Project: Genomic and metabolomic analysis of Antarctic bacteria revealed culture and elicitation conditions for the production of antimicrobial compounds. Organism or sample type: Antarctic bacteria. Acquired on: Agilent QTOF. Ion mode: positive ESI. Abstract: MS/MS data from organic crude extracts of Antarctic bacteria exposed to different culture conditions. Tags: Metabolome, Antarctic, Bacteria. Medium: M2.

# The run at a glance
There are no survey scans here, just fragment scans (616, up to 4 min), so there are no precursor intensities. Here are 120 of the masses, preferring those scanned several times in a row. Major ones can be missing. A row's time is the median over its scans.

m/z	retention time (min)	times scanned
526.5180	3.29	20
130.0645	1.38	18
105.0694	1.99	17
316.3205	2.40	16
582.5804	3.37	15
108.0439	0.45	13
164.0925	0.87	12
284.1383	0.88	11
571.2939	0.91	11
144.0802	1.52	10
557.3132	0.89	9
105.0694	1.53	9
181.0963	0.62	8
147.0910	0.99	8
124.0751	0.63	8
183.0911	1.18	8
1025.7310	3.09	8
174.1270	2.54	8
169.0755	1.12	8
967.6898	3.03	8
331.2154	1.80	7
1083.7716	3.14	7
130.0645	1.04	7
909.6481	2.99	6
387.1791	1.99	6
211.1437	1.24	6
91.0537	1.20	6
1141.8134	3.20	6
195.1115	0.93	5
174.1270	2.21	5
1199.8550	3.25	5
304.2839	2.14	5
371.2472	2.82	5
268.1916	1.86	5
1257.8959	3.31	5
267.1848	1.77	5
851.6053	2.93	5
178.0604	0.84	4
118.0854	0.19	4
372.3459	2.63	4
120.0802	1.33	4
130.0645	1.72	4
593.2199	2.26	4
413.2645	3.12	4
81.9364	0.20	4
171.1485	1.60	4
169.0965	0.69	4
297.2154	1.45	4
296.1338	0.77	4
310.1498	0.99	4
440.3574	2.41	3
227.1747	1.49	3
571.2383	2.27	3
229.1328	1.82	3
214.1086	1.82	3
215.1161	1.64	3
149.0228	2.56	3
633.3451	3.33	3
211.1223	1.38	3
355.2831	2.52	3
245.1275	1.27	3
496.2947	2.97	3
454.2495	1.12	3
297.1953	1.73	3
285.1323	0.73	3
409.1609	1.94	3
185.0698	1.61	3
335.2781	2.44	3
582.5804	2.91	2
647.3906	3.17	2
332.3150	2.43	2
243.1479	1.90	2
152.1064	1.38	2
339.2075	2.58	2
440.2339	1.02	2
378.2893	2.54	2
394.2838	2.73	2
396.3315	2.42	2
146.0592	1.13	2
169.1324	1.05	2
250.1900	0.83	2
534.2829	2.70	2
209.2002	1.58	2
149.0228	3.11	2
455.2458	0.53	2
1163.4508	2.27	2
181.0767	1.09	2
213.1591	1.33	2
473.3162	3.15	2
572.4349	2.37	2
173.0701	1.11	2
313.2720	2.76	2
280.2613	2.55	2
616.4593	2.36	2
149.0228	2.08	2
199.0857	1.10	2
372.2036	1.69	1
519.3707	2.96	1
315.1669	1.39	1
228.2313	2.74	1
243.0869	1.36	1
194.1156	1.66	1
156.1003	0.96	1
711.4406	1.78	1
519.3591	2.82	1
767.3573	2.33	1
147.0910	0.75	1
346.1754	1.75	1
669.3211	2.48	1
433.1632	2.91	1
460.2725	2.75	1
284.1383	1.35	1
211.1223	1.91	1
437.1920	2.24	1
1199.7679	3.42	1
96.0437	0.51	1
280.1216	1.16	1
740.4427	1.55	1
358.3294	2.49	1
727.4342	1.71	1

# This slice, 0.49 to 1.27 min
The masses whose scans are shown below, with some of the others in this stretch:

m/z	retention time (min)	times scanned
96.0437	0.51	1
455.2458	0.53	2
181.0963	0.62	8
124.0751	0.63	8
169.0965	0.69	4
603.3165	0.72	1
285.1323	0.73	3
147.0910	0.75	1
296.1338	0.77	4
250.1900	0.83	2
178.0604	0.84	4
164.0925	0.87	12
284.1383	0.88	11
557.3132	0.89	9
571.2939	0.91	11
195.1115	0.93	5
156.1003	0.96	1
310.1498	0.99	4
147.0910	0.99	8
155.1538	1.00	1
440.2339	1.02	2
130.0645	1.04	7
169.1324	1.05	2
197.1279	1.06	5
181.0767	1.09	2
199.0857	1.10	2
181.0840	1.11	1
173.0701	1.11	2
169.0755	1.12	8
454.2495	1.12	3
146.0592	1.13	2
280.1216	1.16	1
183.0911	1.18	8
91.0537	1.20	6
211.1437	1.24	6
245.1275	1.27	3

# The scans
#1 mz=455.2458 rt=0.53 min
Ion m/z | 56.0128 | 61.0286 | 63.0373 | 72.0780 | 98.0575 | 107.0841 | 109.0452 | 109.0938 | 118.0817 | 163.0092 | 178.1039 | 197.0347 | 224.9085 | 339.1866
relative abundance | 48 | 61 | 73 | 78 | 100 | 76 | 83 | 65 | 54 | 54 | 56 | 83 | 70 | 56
By mass alone: 61.0286 C2H5O2+, 56.0128 C2H2NO+.

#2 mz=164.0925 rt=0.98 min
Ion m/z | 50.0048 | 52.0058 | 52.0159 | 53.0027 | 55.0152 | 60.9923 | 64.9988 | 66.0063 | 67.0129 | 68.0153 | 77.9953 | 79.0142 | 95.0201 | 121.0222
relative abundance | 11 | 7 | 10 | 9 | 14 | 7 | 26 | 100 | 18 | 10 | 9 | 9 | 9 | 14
Best ion formula, uncertain: C7H10N5+. This scan alone may not settle the call. Some main peaks are unassigned, so the spectrum may be mixed.

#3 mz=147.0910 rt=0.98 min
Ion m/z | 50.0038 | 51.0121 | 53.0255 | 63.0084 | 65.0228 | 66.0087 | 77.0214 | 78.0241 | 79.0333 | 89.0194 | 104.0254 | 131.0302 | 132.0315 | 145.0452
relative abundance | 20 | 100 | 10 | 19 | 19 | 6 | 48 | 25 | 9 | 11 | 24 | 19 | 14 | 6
Composition C9H11N2+; not identified further. Another ion of the same compound would help confirm this. Some main peaks are unassigned, so the spectrum may be mixed.

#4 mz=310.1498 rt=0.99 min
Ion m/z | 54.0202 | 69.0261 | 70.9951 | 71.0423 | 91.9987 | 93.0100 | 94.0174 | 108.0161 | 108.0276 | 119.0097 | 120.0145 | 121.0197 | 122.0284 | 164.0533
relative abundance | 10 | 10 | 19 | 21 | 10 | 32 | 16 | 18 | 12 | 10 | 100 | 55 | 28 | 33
Composition C13H20N5O4+; not identified further. This scan alone may not settle the call. Some main peaks are unassigned, so the spectrum may be mixed.

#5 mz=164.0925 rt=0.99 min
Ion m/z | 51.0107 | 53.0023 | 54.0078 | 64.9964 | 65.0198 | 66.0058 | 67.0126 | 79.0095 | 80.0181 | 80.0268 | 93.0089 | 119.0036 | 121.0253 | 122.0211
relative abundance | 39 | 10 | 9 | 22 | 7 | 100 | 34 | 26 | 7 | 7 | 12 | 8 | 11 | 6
Likely formula C7H9N5 ([M+H]+, ion C7H10N5+). Some main peaks are unassigned, so the spectrum may be mixed.

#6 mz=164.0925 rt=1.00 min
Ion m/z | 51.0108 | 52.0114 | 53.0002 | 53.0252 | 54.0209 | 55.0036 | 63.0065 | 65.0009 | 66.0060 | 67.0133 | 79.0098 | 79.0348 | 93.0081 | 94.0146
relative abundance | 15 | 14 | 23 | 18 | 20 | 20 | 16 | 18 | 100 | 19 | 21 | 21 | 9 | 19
Composition C7H10N5+; not identified further. This scan alone may not settle the call. Some main peaks are unassigned, so the spectrum may be mixed.

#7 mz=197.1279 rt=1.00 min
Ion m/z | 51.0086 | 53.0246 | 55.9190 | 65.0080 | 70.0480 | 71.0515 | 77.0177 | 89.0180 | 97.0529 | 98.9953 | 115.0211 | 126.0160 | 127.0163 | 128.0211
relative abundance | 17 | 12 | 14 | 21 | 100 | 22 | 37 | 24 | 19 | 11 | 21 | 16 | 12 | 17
Best ion formula, uncertain: C10H17N2O2+. This scan alone may not settle the call. Some main peaks are unassigned, so the spectrum may be mixed.

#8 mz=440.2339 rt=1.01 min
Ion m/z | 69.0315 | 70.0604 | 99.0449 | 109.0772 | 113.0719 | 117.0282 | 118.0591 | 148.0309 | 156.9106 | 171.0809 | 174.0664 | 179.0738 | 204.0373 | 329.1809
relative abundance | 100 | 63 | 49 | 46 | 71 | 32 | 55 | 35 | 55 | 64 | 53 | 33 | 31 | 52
By mass alone: 113.0719 C5H9N2O+, 109.0772 C6H9N2+, 99.0449 C5H7O2+.

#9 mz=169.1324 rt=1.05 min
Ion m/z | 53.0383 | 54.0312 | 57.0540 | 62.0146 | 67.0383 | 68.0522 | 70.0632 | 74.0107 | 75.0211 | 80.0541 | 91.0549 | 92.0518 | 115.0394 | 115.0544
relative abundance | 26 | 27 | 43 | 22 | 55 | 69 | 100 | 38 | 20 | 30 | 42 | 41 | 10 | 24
Best ion formula, uncertain: C9H17N2O+. Another ion of the same compound would help confirm this. Some main peaks are unassigned, so the spectrum may be mixed.

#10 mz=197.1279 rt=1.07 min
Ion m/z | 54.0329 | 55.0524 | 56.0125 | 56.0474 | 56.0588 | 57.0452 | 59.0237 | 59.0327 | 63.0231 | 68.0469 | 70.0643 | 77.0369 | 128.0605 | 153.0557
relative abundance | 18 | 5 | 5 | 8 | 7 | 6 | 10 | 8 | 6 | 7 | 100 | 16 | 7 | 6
Likely formula C10H16N2O2 ([M+H]+, ion C10H17N2O2+).
Peak formulas, by exact mass:
m/z 77.0369 C6H5+
m/z 70.0643 C4H8N+
m/z 63.0231 C5H3+
m/z 57.0452 C2H5N2+
m/z 56.0125 C2H2NO+
m/z 54.0329 C3H4N+

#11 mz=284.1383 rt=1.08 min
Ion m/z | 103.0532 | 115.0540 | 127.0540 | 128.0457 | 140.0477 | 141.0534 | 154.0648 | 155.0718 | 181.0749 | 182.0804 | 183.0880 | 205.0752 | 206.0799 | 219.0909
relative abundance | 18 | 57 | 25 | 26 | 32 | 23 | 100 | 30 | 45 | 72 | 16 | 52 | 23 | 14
Likely formula C16H17N3O2 ([M+H]+, ion C16H18N3O2+). Likely class: Harmala alkaloids.
Peak formulas, by exact mass:
m/z 219.0909 C15H11N2+
m/z 205.0752 C14H9N2+
m/z 181.0749 C12H9N2+
m/z 154.0648 C11H8N+
m/z 140.0477 C10H6N+
m/z 128.0457 C4H6N3O2+
m/z 127.0540 C10H7+
m/z 115.0540 C9H7+
m/z 103.0532 C8H7+

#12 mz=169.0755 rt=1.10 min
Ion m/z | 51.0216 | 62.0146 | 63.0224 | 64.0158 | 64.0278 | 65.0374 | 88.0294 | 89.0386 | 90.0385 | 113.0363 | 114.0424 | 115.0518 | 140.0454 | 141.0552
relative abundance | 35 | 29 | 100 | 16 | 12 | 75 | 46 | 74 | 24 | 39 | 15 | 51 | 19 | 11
[M+H]+ of C11H8N2; best candidate, uncertain: Norharman, c1ccc2c(c1)[nH]c1cnccc12.
Structure candidates for C11H8N2 [M+H]+, most likely first:
Norharman, c1ccc2c(c1)[nH]c1cnccc12 (52%)
C1=Cc2c[nH]c3cccc(c23)C=N1 (4%)
other (44%)
Peak formulas, by exact mass:
m/z 89.0386 C7H5+
m/z 65.0374 C5H5+
m/z 63.0224 C5H3+
m/z 51.0216 C4H3+

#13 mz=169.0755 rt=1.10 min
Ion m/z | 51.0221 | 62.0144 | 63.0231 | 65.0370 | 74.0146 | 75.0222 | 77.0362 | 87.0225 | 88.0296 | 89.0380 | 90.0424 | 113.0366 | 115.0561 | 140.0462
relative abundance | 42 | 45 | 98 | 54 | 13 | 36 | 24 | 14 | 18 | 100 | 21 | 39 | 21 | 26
[M+H]+ of C11H8N2; best candidate, uncertain: Norharman, c1ccc2c(c1)[nH]c1cnccc12.
Structure candidates for C11H8N2 [M+H]+, most likely first:
Norharman, c1ccc2c(c1)[nH]c1cnccc12 (53%)
C1=Cc2c[nH]c3cccc(c23)C=N1 (4%)
other (43%)
Peak formulas, by exact mass:
m/z 113.0366 C9H5+
m/z 89.0380 C7H5+
m/z 65.0370 C5H5+
m/z 63.0231 C5H3+
m/z 51.0221 C4H3+

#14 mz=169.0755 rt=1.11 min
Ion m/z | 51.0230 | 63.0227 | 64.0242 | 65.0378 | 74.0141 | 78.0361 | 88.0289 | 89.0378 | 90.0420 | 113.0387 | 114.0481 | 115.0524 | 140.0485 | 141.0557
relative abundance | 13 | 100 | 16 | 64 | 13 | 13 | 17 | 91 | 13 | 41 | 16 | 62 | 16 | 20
[M+H]+ of C11H8N2; best candidate, uncertain: Norharman, c1ccc2c(c1)[nH]c1cnccc12.
Structure candidates for C11H8N2 [M+H]+, most likely first:
Norharman, c1ccc2c(c1)[nH]c1cnccc12 (53%)
C1=Cc2c[nH]c3cccc(c23)C=N1 (4%)
other (43%)
Peak formulas, by exact mass:
m/z 140.0485 C10H6N+
m/z 115.0524 C9H7+
m/z 113.0387 C9H5+
m/z 89.0378 C7H5+
m/z 65.0378 C5H5+
m/z 63.0227 C5H3+
m/z 51.0230 C4H3+

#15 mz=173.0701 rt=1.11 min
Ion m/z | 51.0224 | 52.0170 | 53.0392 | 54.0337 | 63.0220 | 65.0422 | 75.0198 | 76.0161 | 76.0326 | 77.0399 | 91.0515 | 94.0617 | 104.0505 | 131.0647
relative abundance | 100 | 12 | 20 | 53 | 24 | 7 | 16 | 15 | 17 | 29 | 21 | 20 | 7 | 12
Best ion formula, uncertain: C10H9N2O+.
Peak formulas, by exact mass:
m/z 104.0505 C7H6N+
m/z 77.0399 C6H5+
m/z 63.0220 C5H3+
m/z 54.0337 C3H4N+
m/z 53.0392 C4H5+
m/z 52.0170 C3H2N+
m/z 51.0224 C4H3+

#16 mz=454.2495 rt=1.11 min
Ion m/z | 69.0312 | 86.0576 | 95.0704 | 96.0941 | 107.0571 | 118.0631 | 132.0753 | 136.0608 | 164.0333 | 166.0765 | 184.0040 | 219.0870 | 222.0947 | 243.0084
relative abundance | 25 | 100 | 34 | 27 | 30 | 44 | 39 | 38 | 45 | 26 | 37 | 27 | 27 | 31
Unknown.

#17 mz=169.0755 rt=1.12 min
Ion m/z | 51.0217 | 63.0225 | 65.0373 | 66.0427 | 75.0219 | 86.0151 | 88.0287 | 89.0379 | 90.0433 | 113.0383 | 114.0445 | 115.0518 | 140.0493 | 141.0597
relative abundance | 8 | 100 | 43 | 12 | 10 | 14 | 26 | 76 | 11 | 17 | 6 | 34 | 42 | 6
[M+H]+ of C11H8N2; best candidate, uncertain: Norharman, c1ccc2c(c1)[nH]c1cnccc12.
Structure candidates for C11H8N2 [M+H]+, most likely first:
Norharman, c1ccc2c(c1)[nH]c1cnccc12 (53%)
C1=Cc2c[nH]c3cccc(c23)C=N1 (4%)
other (43%)
Peak formulas, by exact mass:
m/z 140.0493 C10H6N+
m/z 113.0383 C9H5+
m/z 89.0379 C7H5+
m/z 65.0373 C5H5+
m/z 63.0225 C5H3+
m/z 51.0217 C4H3+

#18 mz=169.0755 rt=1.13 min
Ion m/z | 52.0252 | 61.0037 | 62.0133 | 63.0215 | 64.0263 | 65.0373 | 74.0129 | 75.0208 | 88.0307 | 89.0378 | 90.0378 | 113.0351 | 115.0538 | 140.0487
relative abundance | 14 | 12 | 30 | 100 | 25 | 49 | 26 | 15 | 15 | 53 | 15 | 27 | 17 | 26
[M+H]+ of C11H8N2; best candidate, uncertain: Norharman, c1ccc2c(c1)[nH]c1cnccc12.
Structure candidates for C11H8N2 [M+H]+, most likely first:
Norharman, c1ccc2c(c1)[nH]c1cnccc12 (53%)
C1=Cc2c[nH]c3cccc(c23)C=N1 (4%)
other (43%)
Peak formulas, by exact mass:
m/z 140.0487 C10H6N+
m/z 115.0538 C9H7+
m/z 89.0378 C7H5+
m/z 65.0373 C5H5+
m/z 63.0215 C5H3+

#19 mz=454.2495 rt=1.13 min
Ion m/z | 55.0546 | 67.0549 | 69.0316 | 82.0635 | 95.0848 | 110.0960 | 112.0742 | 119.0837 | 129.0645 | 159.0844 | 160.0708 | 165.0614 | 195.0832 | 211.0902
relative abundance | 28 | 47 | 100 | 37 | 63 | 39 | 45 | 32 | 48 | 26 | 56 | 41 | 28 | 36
By mass alone: 67.0549 C5H7+, 55.0546 C4H7+.

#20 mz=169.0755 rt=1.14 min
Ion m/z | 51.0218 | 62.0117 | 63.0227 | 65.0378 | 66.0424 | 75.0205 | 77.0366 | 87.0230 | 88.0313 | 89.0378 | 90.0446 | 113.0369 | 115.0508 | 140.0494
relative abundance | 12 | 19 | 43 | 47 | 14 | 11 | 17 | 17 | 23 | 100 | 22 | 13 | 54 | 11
[M+H]+ of C11H8N2; best candidate, uncertain: Norharman, c1ccc2c(c1)[nH]c1cnccc12.
Structure candidates for C11H8N2 [M+H]+, most likely first:
Norharman, c1ccc2c(c1)[nH]c1cnccc12 (53%)
C1=Cc2c[nH]c3cccc(c23)C=N1 (4%)
other (43%)
Peak formulas, by exact mass:
m/z 140.0494 C10H6N+
m/z 113.0369 C9H5+
m/z 89.0378 C7H5+
m/z 65.0378 C5H5+
m/z 63.0227 C5H3+
m/z 51.0218 C4H3+

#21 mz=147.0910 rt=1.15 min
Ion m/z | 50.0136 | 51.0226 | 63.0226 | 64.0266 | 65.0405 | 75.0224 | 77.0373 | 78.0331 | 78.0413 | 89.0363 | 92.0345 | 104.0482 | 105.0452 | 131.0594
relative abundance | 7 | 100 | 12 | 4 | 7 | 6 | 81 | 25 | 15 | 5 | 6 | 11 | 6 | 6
Likely Dimethylbenzimidazole, Cc1cc2nc[nH]c2cc1C (C9H10N2, [M+H]+).
Structure candidates for C9H10N2 [M+H]+, most likely first:
Dimethylbenzimidazole, Cc1cc2nc[nH]c2cc1C (71%)
other (29%)
Peak formulas, by exact mass:
m/z 131.0594 C8H7N2+
m/z 105.0452 C6H5N2+
m/z 104.0482 C7H6N+
m/z 78.0331 C5H4N+
m/z 77.0373 C6H5+ phenyl
m/z 63.0226 C5H3+
m/z 51.0226 C4H3+

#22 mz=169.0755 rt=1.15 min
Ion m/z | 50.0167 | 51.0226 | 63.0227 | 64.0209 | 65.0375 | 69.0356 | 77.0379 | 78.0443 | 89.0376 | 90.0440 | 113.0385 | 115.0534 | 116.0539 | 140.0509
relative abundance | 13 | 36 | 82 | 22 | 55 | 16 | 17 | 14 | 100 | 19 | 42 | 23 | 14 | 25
[M+H]+ of C11H8N2; best candidate, uncertain: Norharman, c1ccc2c(c1)[nH]c1cnccc12.
Structure candidates for C11H8N2 [M+H]+, most likely first:
Norharman, c1ccc2c(c1)[nH]c1cnccc12 (52%)
C1=Cc2c[nH]c3cccc(c23)C=N1 (4%)
other (44%)
Peak formulas, by exact mass:
m/z 115.0534 C9H7+
m/z 113.0385 C9H5+
m/z 89.0376 C7H5+
m/z 77.0379 C6H5+
m/z 65.0375 C5H5+
m/z 63.0227 C5H3+
m/z 51.0226 C4H3+

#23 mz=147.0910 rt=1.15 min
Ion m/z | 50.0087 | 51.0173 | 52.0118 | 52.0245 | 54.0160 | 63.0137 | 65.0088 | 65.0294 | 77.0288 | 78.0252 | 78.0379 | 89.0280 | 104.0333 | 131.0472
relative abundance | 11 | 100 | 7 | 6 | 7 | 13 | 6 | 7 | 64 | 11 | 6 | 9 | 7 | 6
Best ion formula, uncertain: C9H11N2+. Some main peaks are unassigned, so the spectrum may be mixed.

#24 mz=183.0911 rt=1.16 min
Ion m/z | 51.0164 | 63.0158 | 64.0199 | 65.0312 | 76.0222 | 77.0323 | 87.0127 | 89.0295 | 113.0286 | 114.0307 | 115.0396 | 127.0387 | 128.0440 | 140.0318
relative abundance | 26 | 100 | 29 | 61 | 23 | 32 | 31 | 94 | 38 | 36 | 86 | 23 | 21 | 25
Best ion formula, uncertain: C12H11N2+. This scan alone may not settle the call. Some main peaks are unassigned, so the spectrum may be mixed.

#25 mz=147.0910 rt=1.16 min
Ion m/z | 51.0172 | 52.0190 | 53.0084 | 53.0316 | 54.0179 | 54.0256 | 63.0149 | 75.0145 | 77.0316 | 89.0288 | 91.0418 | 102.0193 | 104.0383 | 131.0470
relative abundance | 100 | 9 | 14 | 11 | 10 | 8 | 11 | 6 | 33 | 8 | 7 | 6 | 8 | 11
Best ion formula, uncertain: C9H11N2+. Some main peaks are unassigned, so the spectrum may be mixed.

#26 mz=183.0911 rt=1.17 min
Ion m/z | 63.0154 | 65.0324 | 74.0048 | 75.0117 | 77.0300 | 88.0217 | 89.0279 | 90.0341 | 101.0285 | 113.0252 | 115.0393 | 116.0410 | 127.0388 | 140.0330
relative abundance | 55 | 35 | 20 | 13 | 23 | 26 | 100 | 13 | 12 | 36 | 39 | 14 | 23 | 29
Composition C12H11N2+; not identified further. This scan alone may not settle the call. Some main peaks are unassigned, so the spectrum may be mixed.

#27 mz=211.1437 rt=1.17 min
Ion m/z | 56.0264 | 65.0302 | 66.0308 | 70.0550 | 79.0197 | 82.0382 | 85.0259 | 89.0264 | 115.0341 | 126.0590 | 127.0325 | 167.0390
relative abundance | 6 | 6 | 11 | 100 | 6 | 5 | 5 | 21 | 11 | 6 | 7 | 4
Best ion formula, uncertain: C11H19N2O2+. This scan alone may not settle the call. Some main peaks are unassigned, so the spectrum may be mixed.

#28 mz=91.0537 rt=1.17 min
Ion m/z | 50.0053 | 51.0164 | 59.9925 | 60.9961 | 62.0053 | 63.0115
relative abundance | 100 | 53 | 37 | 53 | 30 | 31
Composition C7H7+; not identified further. This scan alone may not settle the call. Some main peaks are unassigned, so the spectrum may be mixed.

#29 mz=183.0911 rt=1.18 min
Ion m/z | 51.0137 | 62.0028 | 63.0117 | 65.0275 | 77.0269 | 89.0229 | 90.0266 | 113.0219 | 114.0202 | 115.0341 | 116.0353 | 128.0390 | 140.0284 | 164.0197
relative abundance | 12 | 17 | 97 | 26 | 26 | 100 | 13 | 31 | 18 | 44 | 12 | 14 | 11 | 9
Composition C12H11N2+; not identified further. This scan alone may not settle the call. Some main peaks are unassigned, so the spectrum may be mixed.

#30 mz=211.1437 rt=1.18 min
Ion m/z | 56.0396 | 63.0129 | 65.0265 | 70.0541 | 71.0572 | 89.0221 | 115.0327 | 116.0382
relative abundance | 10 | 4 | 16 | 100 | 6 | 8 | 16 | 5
Best ion formula, uncertain: C11H19N2O2+. This scan alone may not settle the call. Some main peaks are unassigned, so the spectrum may be mixed.

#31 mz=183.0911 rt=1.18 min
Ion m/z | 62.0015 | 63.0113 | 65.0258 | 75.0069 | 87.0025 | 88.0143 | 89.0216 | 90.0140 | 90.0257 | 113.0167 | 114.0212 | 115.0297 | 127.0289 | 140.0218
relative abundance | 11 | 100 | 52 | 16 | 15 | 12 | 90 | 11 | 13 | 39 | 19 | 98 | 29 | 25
Likely formula C12H10N2 ([M+H]+, ion C12H11N2+). This scan alone may not settle the call.
Structure candidates for C12H10N2 [M+H]+, most likely first:
Harman, Cc1nccc2c1[nH]c1ccccc12 (48%)
Marinoquinoline A, Cc1nc2ccccc2c2cc[nH]c12 (3%)
other (49%)
Peak formulas, by exact mass:
m/z 62.0015 C4N+

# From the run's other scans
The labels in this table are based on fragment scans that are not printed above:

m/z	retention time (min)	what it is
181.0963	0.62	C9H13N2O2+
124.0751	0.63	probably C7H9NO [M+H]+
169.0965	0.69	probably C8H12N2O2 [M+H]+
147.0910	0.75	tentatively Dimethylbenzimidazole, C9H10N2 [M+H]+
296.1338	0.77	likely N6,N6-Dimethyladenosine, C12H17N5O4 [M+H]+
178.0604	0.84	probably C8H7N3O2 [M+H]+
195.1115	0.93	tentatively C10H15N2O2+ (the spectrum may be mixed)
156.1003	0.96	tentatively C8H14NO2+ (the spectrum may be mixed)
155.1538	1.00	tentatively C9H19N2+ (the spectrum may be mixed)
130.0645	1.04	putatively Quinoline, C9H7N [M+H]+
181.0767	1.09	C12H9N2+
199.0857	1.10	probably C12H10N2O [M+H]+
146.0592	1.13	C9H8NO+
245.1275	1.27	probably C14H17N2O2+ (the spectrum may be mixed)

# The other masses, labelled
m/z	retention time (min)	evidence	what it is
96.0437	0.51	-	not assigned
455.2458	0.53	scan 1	not assigned
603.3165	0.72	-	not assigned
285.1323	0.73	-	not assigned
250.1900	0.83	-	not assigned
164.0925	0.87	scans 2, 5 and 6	probably C7H9N5 [M+H]+ (the spectrum may be mixed)
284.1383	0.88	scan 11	probably C16H17N3O2 [M+H]+
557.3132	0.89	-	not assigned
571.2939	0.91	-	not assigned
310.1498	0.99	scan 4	probably C13H20N5O4+ (the spectrum may be mixed)
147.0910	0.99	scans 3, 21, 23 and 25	likely Dimethylbenzimidazole, C9H10N2 [M+H]+
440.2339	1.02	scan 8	not assigned
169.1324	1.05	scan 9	tentatively C9H17N2O+ (the spectrum may be mixed)
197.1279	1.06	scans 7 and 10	probably C10H16N2O2 [M+H]+
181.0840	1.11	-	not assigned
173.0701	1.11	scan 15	tentatively C10H9N2O+
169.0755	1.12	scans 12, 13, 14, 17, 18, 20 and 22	tentatively Norharman, C11H8N2 [M+H]+
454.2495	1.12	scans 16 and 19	not assigned
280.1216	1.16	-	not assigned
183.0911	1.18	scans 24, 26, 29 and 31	probably C12H10N2 [M+H]+
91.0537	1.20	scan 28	probably C7H7+ (the spectrum may be mixed)
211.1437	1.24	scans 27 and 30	tentatively C11H19N2O2+ (the spectrum may be mixed)